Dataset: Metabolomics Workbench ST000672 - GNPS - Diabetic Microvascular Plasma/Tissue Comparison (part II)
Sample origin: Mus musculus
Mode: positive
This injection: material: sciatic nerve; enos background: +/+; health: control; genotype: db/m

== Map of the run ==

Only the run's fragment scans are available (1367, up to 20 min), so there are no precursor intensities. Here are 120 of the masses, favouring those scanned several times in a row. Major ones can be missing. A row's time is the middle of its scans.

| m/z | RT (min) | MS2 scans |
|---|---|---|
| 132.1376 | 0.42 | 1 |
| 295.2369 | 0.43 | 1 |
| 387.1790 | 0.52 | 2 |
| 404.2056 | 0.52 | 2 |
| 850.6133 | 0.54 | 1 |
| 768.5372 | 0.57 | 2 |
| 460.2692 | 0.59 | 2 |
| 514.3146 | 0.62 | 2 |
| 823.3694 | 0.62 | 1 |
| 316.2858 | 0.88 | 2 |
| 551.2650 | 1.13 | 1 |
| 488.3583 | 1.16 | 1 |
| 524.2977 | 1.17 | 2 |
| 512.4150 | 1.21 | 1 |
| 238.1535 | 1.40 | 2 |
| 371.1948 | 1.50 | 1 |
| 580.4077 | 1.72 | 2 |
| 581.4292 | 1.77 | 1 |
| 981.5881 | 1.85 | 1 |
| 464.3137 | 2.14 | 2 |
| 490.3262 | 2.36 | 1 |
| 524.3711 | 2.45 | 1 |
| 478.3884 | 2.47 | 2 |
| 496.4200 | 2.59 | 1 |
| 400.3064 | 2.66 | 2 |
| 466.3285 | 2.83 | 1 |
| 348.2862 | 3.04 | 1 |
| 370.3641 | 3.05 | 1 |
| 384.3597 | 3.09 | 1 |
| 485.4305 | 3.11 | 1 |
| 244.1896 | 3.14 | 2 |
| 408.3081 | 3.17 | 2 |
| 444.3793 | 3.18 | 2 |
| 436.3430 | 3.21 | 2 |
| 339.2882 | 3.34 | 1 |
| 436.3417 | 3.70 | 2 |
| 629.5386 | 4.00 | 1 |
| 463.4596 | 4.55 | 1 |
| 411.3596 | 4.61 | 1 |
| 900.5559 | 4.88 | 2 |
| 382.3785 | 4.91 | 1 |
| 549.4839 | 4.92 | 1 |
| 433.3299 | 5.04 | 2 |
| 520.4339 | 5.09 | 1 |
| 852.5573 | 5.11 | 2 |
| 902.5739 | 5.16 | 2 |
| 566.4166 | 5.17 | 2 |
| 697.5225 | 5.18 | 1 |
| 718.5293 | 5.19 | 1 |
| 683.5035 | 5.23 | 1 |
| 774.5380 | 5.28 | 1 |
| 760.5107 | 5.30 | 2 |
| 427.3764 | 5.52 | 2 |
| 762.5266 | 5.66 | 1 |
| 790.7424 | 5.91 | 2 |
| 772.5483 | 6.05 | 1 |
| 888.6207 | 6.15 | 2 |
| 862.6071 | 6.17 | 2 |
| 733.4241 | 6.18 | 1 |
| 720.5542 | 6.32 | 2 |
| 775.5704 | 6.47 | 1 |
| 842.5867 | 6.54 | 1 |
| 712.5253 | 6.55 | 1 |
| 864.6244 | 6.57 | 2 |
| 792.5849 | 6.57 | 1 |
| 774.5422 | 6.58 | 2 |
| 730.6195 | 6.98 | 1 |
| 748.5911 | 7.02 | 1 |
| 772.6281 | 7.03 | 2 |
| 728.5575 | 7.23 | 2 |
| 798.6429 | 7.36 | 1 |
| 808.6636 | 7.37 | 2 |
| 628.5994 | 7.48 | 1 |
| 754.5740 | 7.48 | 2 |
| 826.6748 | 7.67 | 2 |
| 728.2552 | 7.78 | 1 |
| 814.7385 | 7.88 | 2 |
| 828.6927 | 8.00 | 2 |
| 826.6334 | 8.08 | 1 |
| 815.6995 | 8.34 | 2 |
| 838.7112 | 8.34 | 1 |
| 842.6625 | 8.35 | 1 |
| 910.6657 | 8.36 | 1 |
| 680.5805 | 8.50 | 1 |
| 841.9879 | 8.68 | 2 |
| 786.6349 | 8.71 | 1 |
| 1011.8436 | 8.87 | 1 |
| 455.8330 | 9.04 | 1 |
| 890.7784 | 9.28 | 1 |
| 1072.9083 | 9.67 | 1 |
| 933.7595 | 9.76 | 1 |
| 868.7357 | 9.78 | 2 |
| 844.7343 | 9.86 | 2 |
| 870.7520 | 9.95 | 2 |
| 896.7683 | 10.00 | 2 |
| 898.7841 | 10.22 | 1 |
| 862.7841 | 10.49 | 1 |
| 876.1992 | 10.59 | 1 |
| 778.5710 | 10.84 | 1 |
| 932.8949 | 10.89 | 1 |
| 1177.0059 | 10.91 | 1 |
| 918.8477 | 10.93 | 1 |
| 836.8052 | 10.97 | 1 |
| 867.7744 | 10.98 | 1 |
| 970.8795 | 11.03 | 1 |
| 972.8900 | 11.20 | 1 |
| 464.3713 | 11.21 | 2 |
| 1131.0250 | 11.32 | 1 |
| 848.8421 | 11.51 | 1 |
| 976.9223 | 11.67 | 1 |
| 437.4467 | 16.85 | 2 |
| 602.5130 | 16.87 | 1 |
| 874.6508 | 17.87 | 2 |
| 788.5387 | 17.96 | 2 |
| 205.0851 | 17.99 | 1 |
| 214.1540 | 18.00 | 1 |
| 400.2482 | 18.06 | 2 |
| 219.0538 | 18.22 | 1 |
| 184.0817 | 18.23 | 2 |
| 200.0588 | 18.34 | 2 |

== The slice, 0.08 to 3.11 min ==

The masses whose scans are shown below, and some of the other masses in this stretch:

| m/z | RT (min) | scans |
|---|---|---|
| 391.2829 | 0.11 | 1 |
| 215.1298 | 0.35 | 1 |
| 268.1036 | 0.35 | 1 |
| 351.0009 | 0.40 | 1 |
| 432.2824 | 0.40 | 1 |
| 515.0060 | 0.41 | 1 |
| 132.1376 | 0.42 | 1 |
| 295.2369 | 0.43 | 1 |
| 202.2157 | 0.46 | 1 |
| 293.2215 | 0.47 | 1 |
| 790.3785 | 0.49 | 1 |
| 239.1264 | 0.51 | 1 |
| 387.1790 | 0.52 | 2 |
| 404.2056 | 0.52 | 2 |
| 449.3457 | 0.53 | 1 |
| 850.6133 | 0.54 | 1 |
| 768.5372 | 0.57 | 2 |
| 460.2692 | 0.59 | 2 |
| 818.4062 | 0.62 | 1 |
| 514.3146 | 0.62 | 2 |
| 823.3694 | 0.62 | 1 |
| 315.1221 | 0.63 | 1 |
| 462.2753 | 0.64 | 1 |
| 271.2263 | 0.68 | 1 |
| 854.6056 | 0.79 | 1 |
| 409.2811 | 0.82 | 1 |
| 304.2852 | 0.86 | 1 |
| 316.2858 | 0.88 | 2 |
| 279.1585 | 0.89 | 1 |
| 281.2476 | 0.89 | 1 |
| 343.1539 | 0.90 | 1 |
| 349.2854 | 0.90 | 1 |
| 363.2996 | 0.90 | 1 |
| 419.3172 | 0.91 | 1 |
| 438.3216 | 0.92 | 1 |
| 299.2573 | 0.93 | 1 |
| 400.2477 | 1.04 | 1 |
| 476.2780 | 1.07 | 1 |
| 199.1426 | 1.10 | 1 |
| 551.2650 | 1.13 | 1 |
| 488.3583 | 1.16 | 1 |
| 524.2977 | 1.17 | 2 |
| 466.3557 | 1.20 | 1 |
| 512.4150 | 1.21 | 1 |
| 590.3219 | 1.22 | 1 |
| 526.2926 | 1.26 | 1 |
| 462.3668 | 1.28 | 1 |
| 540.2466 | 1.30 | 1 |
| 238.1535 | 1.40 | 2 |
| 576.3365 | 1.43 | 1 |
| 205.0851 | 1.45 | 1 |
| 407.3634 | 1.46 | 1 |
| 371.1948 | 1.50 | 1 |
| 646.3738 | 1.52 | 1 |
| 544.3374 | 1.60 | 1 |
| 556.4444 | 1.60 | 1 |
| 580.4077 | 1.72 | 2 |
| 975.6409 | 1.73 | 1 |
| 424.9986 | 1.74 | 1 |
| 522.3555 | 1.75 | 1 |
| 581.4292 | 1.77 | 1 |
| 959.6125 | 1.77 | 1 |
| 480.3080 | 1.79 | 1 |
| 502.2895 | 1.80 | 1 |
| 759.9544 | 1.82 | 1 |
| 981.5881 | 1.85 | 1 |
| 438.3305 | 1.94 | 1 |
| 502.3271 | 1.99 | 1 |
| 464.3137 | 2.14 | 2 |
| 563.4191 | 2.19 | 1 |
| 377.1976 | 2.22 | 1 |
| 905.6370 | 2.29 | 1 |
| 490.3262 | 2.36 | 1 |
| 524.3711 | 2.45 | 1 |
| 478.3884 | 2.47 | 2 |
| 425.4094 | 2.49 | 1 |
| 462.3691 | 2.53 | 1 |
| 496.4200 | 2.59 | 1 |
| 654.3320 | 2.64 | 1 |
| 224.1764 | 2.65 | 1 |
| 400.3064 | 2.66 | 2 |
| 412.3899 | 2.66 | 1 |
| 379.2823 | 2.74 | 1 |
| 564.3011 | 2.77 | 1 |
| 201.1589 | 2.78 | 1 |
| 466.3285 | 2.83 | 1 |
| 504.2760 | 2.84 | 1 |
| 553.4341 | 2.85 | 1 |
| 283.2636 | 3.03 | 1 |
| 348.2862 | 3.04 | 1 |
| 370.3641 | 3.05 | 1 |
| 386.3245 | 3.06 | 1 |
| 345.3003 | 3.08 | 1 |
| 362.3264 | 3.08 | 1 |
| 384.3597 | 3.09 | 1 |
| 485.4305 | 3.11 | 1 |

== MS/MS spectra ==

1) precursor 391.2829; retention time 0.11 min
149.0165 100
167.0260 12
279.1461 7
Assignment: Tentative composition C24H39O4+. Some main peaks are unassigned, so the spectrum may be mixed.

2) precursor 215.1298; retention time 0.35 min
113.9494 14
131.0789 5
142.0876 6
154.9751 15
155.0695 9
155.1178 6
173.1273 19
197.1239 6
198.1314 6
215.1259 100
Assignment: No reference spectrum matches. No confident formula.

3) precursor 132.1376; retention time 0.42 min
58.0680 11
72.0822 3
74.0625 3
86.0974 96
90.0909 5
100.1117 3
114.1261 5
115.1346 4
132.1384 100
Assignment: Tentative composition C7H18NO+. The call may need more than this one scan.

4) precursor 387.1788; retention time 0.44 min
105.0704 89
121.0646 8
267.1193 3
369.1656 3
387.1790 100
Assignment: [M+H]+ of C22H26O6; best candidate, uncertain: Cc1ccc(C2OC3COC(c4ccc(C)cc4)OC3C(C(O)CO)O2)cc1. A better scan would help confirm this. Confidence 0.56.
Peak formulas, by exact mass: m/z 387.1790 C22H27O6+ (precursor); m/z 121.0646 C8H9O+; m/z 105.0704 C8H9+
Ranked candidates for C22H26O6 [M+H]+: Cc1ccc(C2OC3COC(c4ccc(C)cc4)OC3C(C(O)CO)O2)cc1, p=56%; Cc1ccc(COC2OC3COC(c4ccc(C)cc4)OC3C(O)C2O)cc1, p=4%; other, p=40%

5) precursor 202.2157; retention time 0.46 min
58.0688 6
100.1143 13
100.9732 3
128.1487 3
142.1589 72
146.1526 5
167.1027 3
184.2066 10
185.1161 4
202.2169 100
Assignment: Tentative composition C12H28NO+. The call may need more than this one scan. Confidence 0.72.
Peak formulas, by exact mass: m/z 202.2169 C12H28NO+ (precursor); m/z 184.2066 C12H26N+ (H2O lost); m/z 142.1589 C9H20N+ (C3H8O lost)

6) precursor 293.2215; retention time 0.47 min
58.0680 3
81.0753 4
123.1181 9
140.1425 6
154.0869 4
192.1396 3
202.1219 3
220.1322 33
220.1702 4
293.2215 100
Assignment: [M+H]+ of C17H28N2O2; best candidate, uncertain: endomide, CCN(CC)C(=O)C1C2C=CC(C2)C1C(=O)N(CC)CC. Confidence 0.70.
Peak formulas, by exact mass: m/z 293.2215 C17H29N2O2+ (precursor); m/z 220.1702 C14H22NO+ (C3H7NO lost); m/z 220.1322 C13H18NO2+ (C4H11N lost); m/z 154.0869 C8H12NO2+; m/z 140.1425 C9H18N+
Ranked candidates for C17H28N2O2 [M+H]+: endomide, CCN(CC)C(=O)C1C2C=CC(C2)C1C(=O)N(CC)CC, p=70%; other, p=30%

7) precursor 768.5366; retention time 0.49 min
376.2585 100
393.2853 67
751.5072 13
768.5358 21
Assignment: Tentative composition C42H70N7O6+. Another ion of the same compound would help confirm this. Confidence 0.68.
Peak formulas, by exact mass: m/z 768.5358 C42H70N7O6+ (precursor); m/z 751.5072 C42H67N6O6+ (NH3 lost); m/z 393.2853 C21H37N4O3+; m/z 376.2585 C21H34N3O3+

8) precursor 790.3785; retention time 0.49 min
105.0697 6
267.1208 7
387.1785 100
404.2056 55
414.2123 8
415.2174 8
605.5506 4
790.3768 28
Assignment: Elutes with scan 4, and the two masses fit one molecule, C22H26O6, as [M+H]+ there and [2M+NH4]+ here. That would make the ion C44H56NO12+.
Peak formulas, by exact mass: m/z 790.3768 C44H56NO12+ (precursor); m/z 415.2174 C17H35O11+; m/z 414.2123 C20H32NO8+; m/z 404.2056 C22H30NO6+; m/z 387.1785 C22H27O6+; m/z 267.1208 C14H19O5+; m/z 105.0697 C8H9+

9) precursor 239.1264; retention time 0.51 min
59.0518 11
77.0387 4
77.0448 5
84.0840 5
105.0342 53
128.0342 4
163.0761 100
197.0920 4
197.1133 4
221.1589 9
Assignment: C13H19O4+; most likely C13H18O4 as [M+H]+. No structure assigned. A better scan would help confirm this. Confidence 0.89.
Peak formulas, by exact mass: m/z 163.0761 C10H11O2+ (C3H8O2 lost); m/z 105.0342 C7H5O+
Ranked candidates for C13H18O4 [M+H]+: 1-(2-hydroxypropoxy)propan-2-yl benzoate, CC(O)COCC(C)OC(=O)c1ccccc1, p=16%; 1-(1-hydroxypropan-2-yloxy)propan-2-yl benzoate, CC(CO)OCC(C)OC(=O)c1ccccc1, p=5%; 2-(2-hydroxypropoxy)propyl benzoate, CC(O)COC(C)COC(=O)c1ccccc1, p=3%; 3-(3-hydroxypropoxy)propyl benzoate, O=C(OCCCOCCCO)c1ccccc1, p=3%; other, p=73%

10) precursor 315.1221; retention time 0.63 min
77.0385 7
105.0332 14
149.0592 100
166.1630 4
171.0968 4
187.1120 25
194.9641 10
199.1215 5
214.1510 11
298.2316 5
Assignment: C18H19O5+; most likely C18H18O5 as [M+H]+. No structure assigned. A better scan would help confirm this. Confidence 0.75.
Peak formulas, by exact mass: m/z 187.1120 C13H15O+; m/z 149.0592 C9H9O2+; m/z 105.0332 C7H5O+; m/z 77.0385 C6H5+
Ranked candidates for C18H18O5 [M+H]+: Diethylene glycol dibenzoate, O=C(OCCOCCOC(=O)c1ccccc1)c1ccccc1, p=34%; other, p=66%

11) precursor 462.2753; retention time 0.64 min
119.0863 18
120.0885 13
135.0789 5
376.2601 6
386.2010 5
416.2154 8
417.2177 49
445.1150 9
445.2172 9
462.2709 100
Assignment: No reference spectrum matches. No confident formula. Precursor loses C2H7N to 417.2177. Fragments with one fitting formula: 119.0863 C9H11+.

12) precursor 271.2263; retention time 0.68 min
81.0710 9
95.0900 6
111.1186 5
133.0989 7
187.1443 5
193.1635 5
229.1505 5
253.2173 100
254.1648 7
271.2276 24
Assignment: C16H31O3+; most likely C16H30O3 as [M+H]+. No structure assigned. A better scan would help confirm this. Confidence 0.89.
Peak formulas, by exact mass: m/z 271.2276 C16H31O3+ (precursor); m/z 253.2173 C16H29O2+ (H2O lost)
Ranked candidates for C16H30O3 [M+H]+: 8-Oxohexadecanoic acid, CCCCCCCCC(=O)CCCCCCC(=O)O, p=8%; 4-keto palmitic acid, CCCCCCCCCCCCC(=O)CCC(=O)O, p=5%; 9-Oxohexadecanoic acid, CCCCCCCC(=O)CCCCCCCC(=O)O, p=3%; other, p=84%

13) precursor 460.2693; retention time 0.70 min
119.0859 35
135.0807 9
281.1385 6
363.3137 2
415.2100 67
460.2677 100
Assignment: Tentative composition C26H38NO6+. Confidence 0.59.
Peak formulas, by exact mass: m/z 460.2677 C26H38NO6+ (precursor); m/z 415.2100 C24H31O6+ (C2H7N lost); m/z 281.1385 C15H21O5+; m/z 135.0807 C9H11O+; m/z 119.0859 C9H11+

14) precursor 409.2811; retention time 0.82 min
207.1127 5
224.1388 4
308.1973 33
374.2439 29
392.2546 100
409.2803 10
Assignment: Tentative composition C21H37N4O4+. Confidence 0.89.
Peak formulas, by exact mass: m/z 409.2803 C21H37N4O4+ (precursor); m/z 392.2546 C21H34N3O4+ (NH3 lost); m/z 374.2439 C21H32N3O3+ (H2O + NH3 lost); m/z 308.1973 C16H26N3O3+; m/z 207.1127 C11H15N2O2+
Ranked candidates for C21H33N3O4 [M+NH4]+: CC(C)(C)C(=O)Nc1cc(NC(=O)C(C)(C)C)c(O)c(NC(=O)C(C)(C)C)c1 (in silico), p=17%; other, p=83%

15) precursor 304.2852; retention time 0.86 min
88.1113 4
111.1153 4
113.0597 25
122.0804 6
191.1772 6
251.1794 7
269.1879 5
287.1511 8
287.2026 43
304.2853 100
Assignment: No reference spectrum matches. No confident formula. Fragments with one fitting formula: 122.0804 C4H12NO3+, 88.1113 C5H14N+.

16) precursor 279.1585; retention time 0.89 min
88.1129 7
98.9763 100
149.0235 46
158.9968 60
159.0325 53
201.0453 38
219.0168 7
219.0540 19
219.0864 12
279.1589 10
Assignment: Reads as calcium adduct ion (CaC10H27N2O4+). Confidence 0.73.

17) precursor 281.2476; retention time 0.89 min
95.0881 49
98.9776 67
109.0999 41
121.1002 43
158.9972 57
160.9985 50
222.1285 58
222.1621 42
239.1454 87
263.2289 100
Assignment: Tentative composition C18H33O2+.

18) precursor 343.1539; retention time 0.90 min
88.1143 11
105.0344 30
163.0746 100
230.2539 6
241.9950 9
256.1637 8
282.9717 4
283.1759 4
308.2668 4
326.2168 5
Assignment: [M+H]+ of C20H22O5; probably Di(propylene glycol) dibenzoate, CC(COCC(C)OC(=O)c1ccccc1)OC(=O)c1ccccc1 or a near isomer. A better scan would help confirm this. Confidence 0.71.
Peak formulas, by exact mass: m/z 163.0746 C10H11O2+; m/z 105.0344 C7H5O+
Ranked candidates for C20H22O5 [M+H]+: Di(propylene glycol) dibenzoate, CC(COCC(C)OC(=O)c1ccccc1)OC(=O)c1ccccc1, p=47%; 3-(3-benzoyloxypropoxy)propyl benzoate, O=C(OCCCOCCCOC(=O)c1ccccc1)c1ccccc1, p=7%; 2-(2-benzoyloxypropoxy)propyl benzoate, CC(COC(=O)c1ccccc1)OCC(C)OC(=O)c1ccccc1, p=7%; other, p=39%

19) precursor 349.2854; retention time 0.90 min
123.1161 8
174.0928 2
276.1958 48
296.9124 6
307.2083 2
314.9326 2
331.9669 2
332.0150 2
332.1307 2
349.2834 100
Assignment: C21H37N2O2+; most likely C21H36N2O2 as [M+H]+. No structure assigned. A better scan would help confirm this. Confidence 0.81.
Peak formulas, by exact mass: m/z 349.2834 C21H37N2O2+ (precursor); m/z 276.1958 C17H26NO2+ (C4H11N lost); m/z 123.1161 C9H15+
Ranked candidates for C21H36N2O2 [M+H]+: CCCCCCC=CC1CC(=O)N(C2CC(C)(C)NC(C)(C)C2)C1=O, p=17%; CC1(C)CC(NC(=O)CC23CC4CC(CC(O)(C4)C2)C3)CC(C)(C)N1 (in silico), p=6%; other, p=77%

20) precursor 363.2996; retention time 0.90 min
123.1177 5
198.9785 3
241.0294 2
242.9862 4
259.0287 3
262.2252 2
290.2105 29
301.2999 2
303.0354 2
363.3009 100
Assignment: Tentative composition C22H39N2O2+. Confidence 0.52.
Peak formulas, by exact mass: m/z 363.3009 C22H39N2O2+ (precursor); m/z 290.2105 C18H28NO2+ (C4H11N lost)

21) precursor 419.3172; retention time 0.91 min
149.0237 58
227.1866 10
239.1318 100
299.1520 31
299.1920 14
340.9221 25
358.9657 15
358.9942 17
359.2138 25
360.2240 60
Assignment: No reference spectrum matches. No confident formula.

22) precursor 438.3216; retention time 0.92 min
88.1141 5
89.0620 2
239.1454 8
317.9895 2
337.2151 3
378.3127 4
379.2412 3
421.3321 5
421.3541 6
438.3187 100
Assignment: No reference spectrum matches. No confident formula.

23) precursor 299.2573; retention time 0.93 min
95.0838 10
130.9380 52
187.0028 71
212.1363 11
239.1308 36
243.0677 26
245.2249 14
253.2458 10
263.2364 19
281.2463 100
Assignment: C18H35O3+; most likely C18H34O3 as [M+H]+. No structure assigned.

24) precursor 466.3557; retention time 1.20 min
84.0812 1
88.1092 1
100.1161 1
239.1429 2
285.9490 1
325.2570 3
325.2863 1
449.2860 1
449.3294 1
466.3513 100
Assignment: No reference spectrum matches. No confident formula. Precursor loses NH3 to 449.3294. Fragments with one fitting formula: 84.0812 C5H10N+. Often a marker: 84.0812 (lysine or pipecolate immonium); isomers are possible.

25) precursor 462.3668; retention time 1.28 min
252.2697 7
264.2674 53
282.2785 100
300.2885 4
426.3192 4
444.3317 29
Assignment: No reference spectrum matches. Ranked ion formulas (unconfirmed): C27H48N3O3+ 0.26.

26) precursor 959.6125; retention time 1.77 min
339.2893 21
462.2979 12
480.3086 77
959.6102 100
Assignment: Tentative composition C46H93N2O14P2+. Confidence 0.77.
Peak formulas, by exact mass: m/z 959.6102 C46H93N2O14P2+ (precursor); m/z 339.2893 C21H39O3+

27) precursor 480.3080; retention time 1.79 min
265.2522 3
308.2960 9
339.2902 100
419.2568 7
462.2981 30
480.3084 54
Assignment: lysophosphatidylethanolamine; LPE 18:1; C23H46NO7P; [M+H]+. The chain is known only by its carbons and double bonds.
Peak formulas, by exact mass: m/z 480.3084 C23H47NO7P+ (precursor); m/z 462.2981 C23H45NO6P+ (H2O lost); m/z 419.2568 C21H40O6P+ (C2H7NO lost); m/z 339.2902 C21H39O3+; m/z 308.2960 C20H38NO+

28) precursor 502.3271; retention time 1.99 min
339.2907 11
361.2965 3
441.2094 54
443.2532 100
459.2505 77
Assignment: Probably LPC O-16:1, C24H50NO6P, as [M+Na]+.

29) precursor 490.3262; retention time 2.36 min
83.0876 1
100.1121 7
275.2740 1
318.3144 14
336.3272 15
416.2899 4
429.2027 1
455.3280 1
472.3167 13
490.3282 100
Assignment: Level 4: C25H48NO6P | [M+H]+.
Peak formulas, by exact mass: m/z 490.3282 C25H49NO6P+ (precursor); m/z 472.3167 C25H47NO5P+ (H2O lost); m/z 416.2899 C22H43NO4P+ (C3H6O2 lost); m/z 336.3272 C22H42NO+; m/z 318.3144 C22H40N+; m/z 275.2740 C20H35+; m/z 100.1121 C6H14N+

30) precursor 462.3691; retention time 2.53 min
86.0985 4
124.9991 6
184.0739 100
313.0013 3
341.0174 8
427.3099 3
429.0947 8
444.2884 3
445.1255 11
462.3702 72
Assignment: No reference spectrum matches. Ranked ion formulas (unconfirmed): C25H53NO4P+ 0.09.

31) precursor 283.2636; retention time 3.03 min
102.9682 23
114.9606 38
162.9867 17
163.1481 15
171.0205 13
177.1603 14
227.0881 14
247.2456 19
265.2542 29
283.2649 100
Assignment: Tentative composition C18H35O2+.

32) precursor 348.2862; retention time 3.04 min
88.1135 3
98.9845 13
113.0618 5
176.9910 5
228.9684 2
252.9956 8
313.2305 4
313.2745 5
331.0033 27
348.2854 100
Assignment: The ion is C20H39NNaO2+. Another ion of the same compound would help confirm this.

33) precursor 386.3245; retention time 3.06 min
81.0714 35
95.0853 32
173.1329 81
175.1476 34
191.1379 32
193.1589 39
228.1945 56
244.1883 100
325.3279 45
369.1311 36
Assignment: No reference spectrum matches. No confident formula. Fragments with one fitting formula: 173.1329 C13H17+, 95.0853 C7H11+.

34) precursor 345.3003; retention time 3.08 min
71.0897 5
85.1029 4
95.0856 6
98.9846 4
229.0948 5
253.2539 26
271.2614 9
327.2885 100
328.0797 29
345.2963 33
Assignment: A weak lead: MG 17:0, C20H40O4, [M+H]+. A better scan would help confirm this. Confidence 0.53.
Peak formulas, by exact mass: m/z 345.2963 C20H41O4+ (precursor); m/z 327.2885 C20H39O3+ (H2O lost); m/z 271.2614 C17H35O2+ (C3H6O2 lost); m/z 253.2539 C17H33O+ (C3H8O3 lost); m/z 95.0856 C7H11+

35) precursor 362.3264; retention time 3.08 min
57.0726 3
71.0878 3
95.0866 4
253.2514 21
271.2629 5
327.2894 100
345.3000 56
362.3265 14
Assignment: Elutes with scan 34, and together they fit one molecule, C20H40O4, as [M+H]+ there and [M+NH4]+ here. Probably MG 17:0, C20H40O4, as [M+NH4]+. Confidence 0.83.
Peak formulas, by exact mass: m/z 362.3265 C20H44NO4+ (precursor); m/z 345.3000 C20H41O4+ (NH3 lost); m/z 327.2894 C20H39O3+ (H2O + NH3 lost); m/z 271.2629 C17H35O2+ (C3H9NO2 lost); m/z 253.2514 C17H33O+

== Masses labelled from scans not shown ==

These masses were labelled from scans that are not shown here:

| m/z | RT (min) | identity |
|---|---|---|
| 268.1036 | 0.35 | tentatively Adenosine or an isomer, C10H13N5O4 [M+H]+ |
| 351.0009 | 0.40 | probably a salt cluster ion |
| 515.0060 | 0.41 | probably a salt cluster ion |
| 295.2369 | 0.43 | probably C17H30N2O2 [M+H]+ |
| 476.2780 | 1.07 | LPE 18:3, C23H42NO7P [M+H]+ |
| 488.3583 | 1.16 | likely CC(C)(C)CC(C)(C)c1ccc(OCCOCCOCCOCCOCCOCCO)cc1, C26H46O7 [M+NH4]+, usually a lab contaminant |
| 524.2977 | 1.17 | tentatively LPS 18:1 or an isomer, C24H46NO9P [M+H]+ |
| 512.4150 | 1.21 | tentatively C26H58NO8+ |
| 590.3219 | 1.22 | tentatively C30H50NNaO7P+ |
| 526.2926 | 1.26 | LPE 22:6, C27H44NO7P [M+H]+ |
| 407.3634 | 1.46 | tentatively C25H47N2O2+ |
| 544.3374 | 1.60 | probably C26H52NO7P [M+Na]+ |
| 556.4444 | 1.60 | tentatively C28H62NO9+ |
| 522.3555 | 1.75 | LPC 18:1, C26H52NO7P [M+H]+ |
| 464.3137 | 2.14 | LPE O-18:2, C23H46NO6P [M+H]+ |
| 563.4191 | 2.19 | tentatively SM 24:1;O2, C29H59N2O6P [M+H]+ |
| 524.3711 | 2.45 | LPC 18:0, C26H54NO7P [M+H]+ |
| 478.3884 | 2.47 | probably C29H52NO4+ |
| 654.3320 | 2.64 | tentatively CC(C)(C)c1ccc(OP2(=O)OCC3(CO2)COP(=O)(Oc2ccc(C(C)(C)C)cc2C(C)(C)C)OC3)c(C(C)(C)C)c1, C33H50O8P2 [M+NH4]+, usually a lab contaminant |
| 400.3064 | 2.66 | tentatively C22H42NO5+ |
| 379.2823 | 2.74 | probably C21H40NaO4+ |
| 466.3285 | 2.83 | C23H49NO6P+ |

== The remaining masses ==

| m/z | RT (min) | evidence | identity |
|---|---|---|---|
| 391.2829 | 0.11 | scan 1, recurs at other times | tentatively C24H39O4+ (the spectrum may be mixed) (perhaps background, or a peak's tail) |
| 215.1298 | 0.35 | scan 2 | unlabelled |
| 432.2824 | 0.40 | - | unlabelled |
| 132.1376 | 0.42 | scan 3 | tentatively C7H18NO+ |
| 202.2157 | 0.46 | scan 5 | tentatively C12H28NO+ |
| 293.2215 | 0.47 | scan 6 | tentatively endomide, C17H28N2O2 [M+H]+ |
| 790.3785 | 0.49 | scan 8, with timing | probably [2M+NH4]+ of the molecule that gives 387.1790 (C22H26O6) |
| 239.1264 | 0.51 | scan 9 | probably C13H18O4 [M+H]+ |
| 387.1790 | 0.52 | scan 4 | tentatively Cc1ccc(C2OC3COC(c4ccc(C)cc4)OC3C(C(O)CO)O2)cc1, C22H26O6 [M+H]+ |
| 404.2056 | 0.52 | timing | probably [M+NH4]+ of the molecule that gives 387.1790 (C22H26O6) |
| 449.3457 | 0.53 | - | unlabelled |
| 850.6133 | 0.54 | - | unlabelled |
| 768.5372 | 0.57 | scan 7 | tentatively C42H70N7O6+ |
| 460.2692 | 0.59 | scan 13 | tentatively C26H38NO6+ |
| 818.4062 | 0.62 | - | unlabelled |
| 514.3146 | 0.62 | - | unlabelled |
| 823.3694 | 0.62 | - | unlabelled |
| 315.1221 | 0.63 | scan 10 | probably C18H18O5 [M+H]+ |
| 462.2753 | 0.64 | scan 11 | unlabelled |
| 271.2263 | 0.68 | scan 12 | probably C16H30O3 [M+H]+ |
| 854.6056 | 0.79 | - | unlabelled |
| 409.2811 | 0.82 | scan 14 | tentatively C21H37N4O4+ |
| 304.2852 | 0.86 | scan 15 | unlabelled |
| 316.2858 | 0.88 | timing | probably [M+NH4]+ of the molecule that gives 299.2573 (C18H34O3) |
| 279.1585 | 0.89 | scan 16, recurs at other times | probably a calcium adduct ion (perhaps background, or a peak's tail) |
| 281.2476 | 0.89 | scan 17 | tentatively C18H33O2+ |
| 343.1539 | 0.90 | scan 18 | likely Di(propylene glycol) dibenzoate or an isomer, C20H22O5 [M+H]+, usually a lab contaminant |
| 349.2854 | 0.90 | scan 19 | probably C21H36N2O2 [M+H]+ |
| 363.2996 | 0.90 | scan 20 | tentatively C22H39N2O2+ |
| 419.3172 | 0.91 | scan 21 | unlabelled |
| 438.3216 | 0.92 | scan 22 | unlabelled |
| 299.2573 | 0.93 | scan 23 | probably C18H34O3 [M+H]+ |
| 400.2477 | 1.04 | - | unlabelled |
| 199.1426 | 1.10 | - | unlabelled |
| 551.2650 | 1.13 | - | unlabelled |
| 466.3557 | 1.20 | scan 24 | unlabelled |
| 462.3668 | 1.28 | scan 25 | unlabelled |
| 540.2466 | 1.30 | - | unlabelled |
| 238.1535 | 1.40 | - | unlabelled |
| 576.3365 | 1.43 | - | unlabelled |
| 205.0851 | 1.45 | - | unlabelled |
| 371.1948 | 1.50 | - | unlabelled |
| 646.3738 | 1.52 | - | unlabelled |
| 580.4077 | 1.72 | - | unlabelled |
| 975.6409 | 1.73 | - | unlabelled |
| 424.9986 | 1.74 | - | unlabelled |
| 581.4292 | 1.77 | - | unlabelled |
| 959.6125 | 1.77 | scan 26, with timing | probably [2M+H]+ of the molecule that gives 480.3080 (LPE 18:1) |
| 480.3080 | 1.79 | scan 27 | LPE 18:1, C23H46NO7P [M+H]+ |
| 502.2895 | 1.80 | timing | probably [M+Na]+ of the molecule that gives 480.3080 (LPE 18:1) |
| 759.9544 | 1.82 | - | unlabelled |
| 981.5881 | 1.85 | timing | probably [2M+Na]+ of the molecule that gives 480.3080 (LPE 18:1) |
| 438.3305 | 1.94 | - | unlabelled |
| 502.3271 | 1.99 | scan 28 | likely LPC O-16:1, C24H50NO6P [M+Na]+ |
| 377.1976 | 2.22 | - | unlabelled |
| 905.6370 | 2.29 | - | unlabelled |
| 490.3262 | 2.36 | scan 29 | probably C25H48NO6P [M+H]+ |
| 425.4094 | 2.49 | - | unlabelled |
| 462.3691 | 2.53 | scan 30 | unlabelled |
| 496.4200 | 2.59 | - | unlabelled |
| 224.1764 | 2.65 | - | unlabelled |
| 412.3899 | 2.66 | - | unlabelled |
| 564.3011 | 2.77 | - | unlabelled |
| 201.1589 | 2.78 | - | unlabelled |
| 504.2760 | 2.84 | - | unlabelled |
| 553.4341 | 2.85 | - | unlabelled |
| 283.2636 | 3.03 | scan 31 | tentatively C18H35O2+ |
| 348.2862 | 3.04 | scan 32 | probably C20H39NNaO2+ |
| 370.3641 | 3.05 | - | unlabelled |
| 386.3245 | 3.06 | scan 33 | unlabelled |
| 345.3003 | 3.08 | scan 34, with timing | probably [M+H]+ of the molecule that gives 362.3264 (likely MG 17:0) |
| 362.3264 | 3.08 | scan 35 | likely MG 17:0, C20H40O4 [M+NH4]+ |
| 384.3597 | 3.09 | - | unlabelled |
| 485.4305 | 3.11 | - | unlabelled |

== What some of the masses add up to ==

- At 0.52 min, 3 masses probably come from one molecule, tentatively Cc1ccc(C2OC3COC(c4ccc(C)cc4)OC3C(C(O)CO)O2)cc1 (C22H26O6): 387.1790 [M+H]+, 404.2056 [M+NH4]+ and 790.3785 [2M+NH4]+.
- At 0.93 min, 2 masses probably come from one molecule, C18H34O3: 299.2573 [M+H]+ and 316.2858 [M+NH4]+.
- At 1.79 min, 4 masses probably come from one molecule, LPE 18:1 (C23H46NO7P): 480.3080 [M+H]+, 502.2895 [M+Na]+, 959.6125 [2M+H]+ and 981.5881 [2M+Na]+.
- At 3.08 min, 2 masses probably come from one molecule, likely MG 17:0 (C20H40O4): 362.3264 [M+NH4]+ and 345.3003 [M+H]+.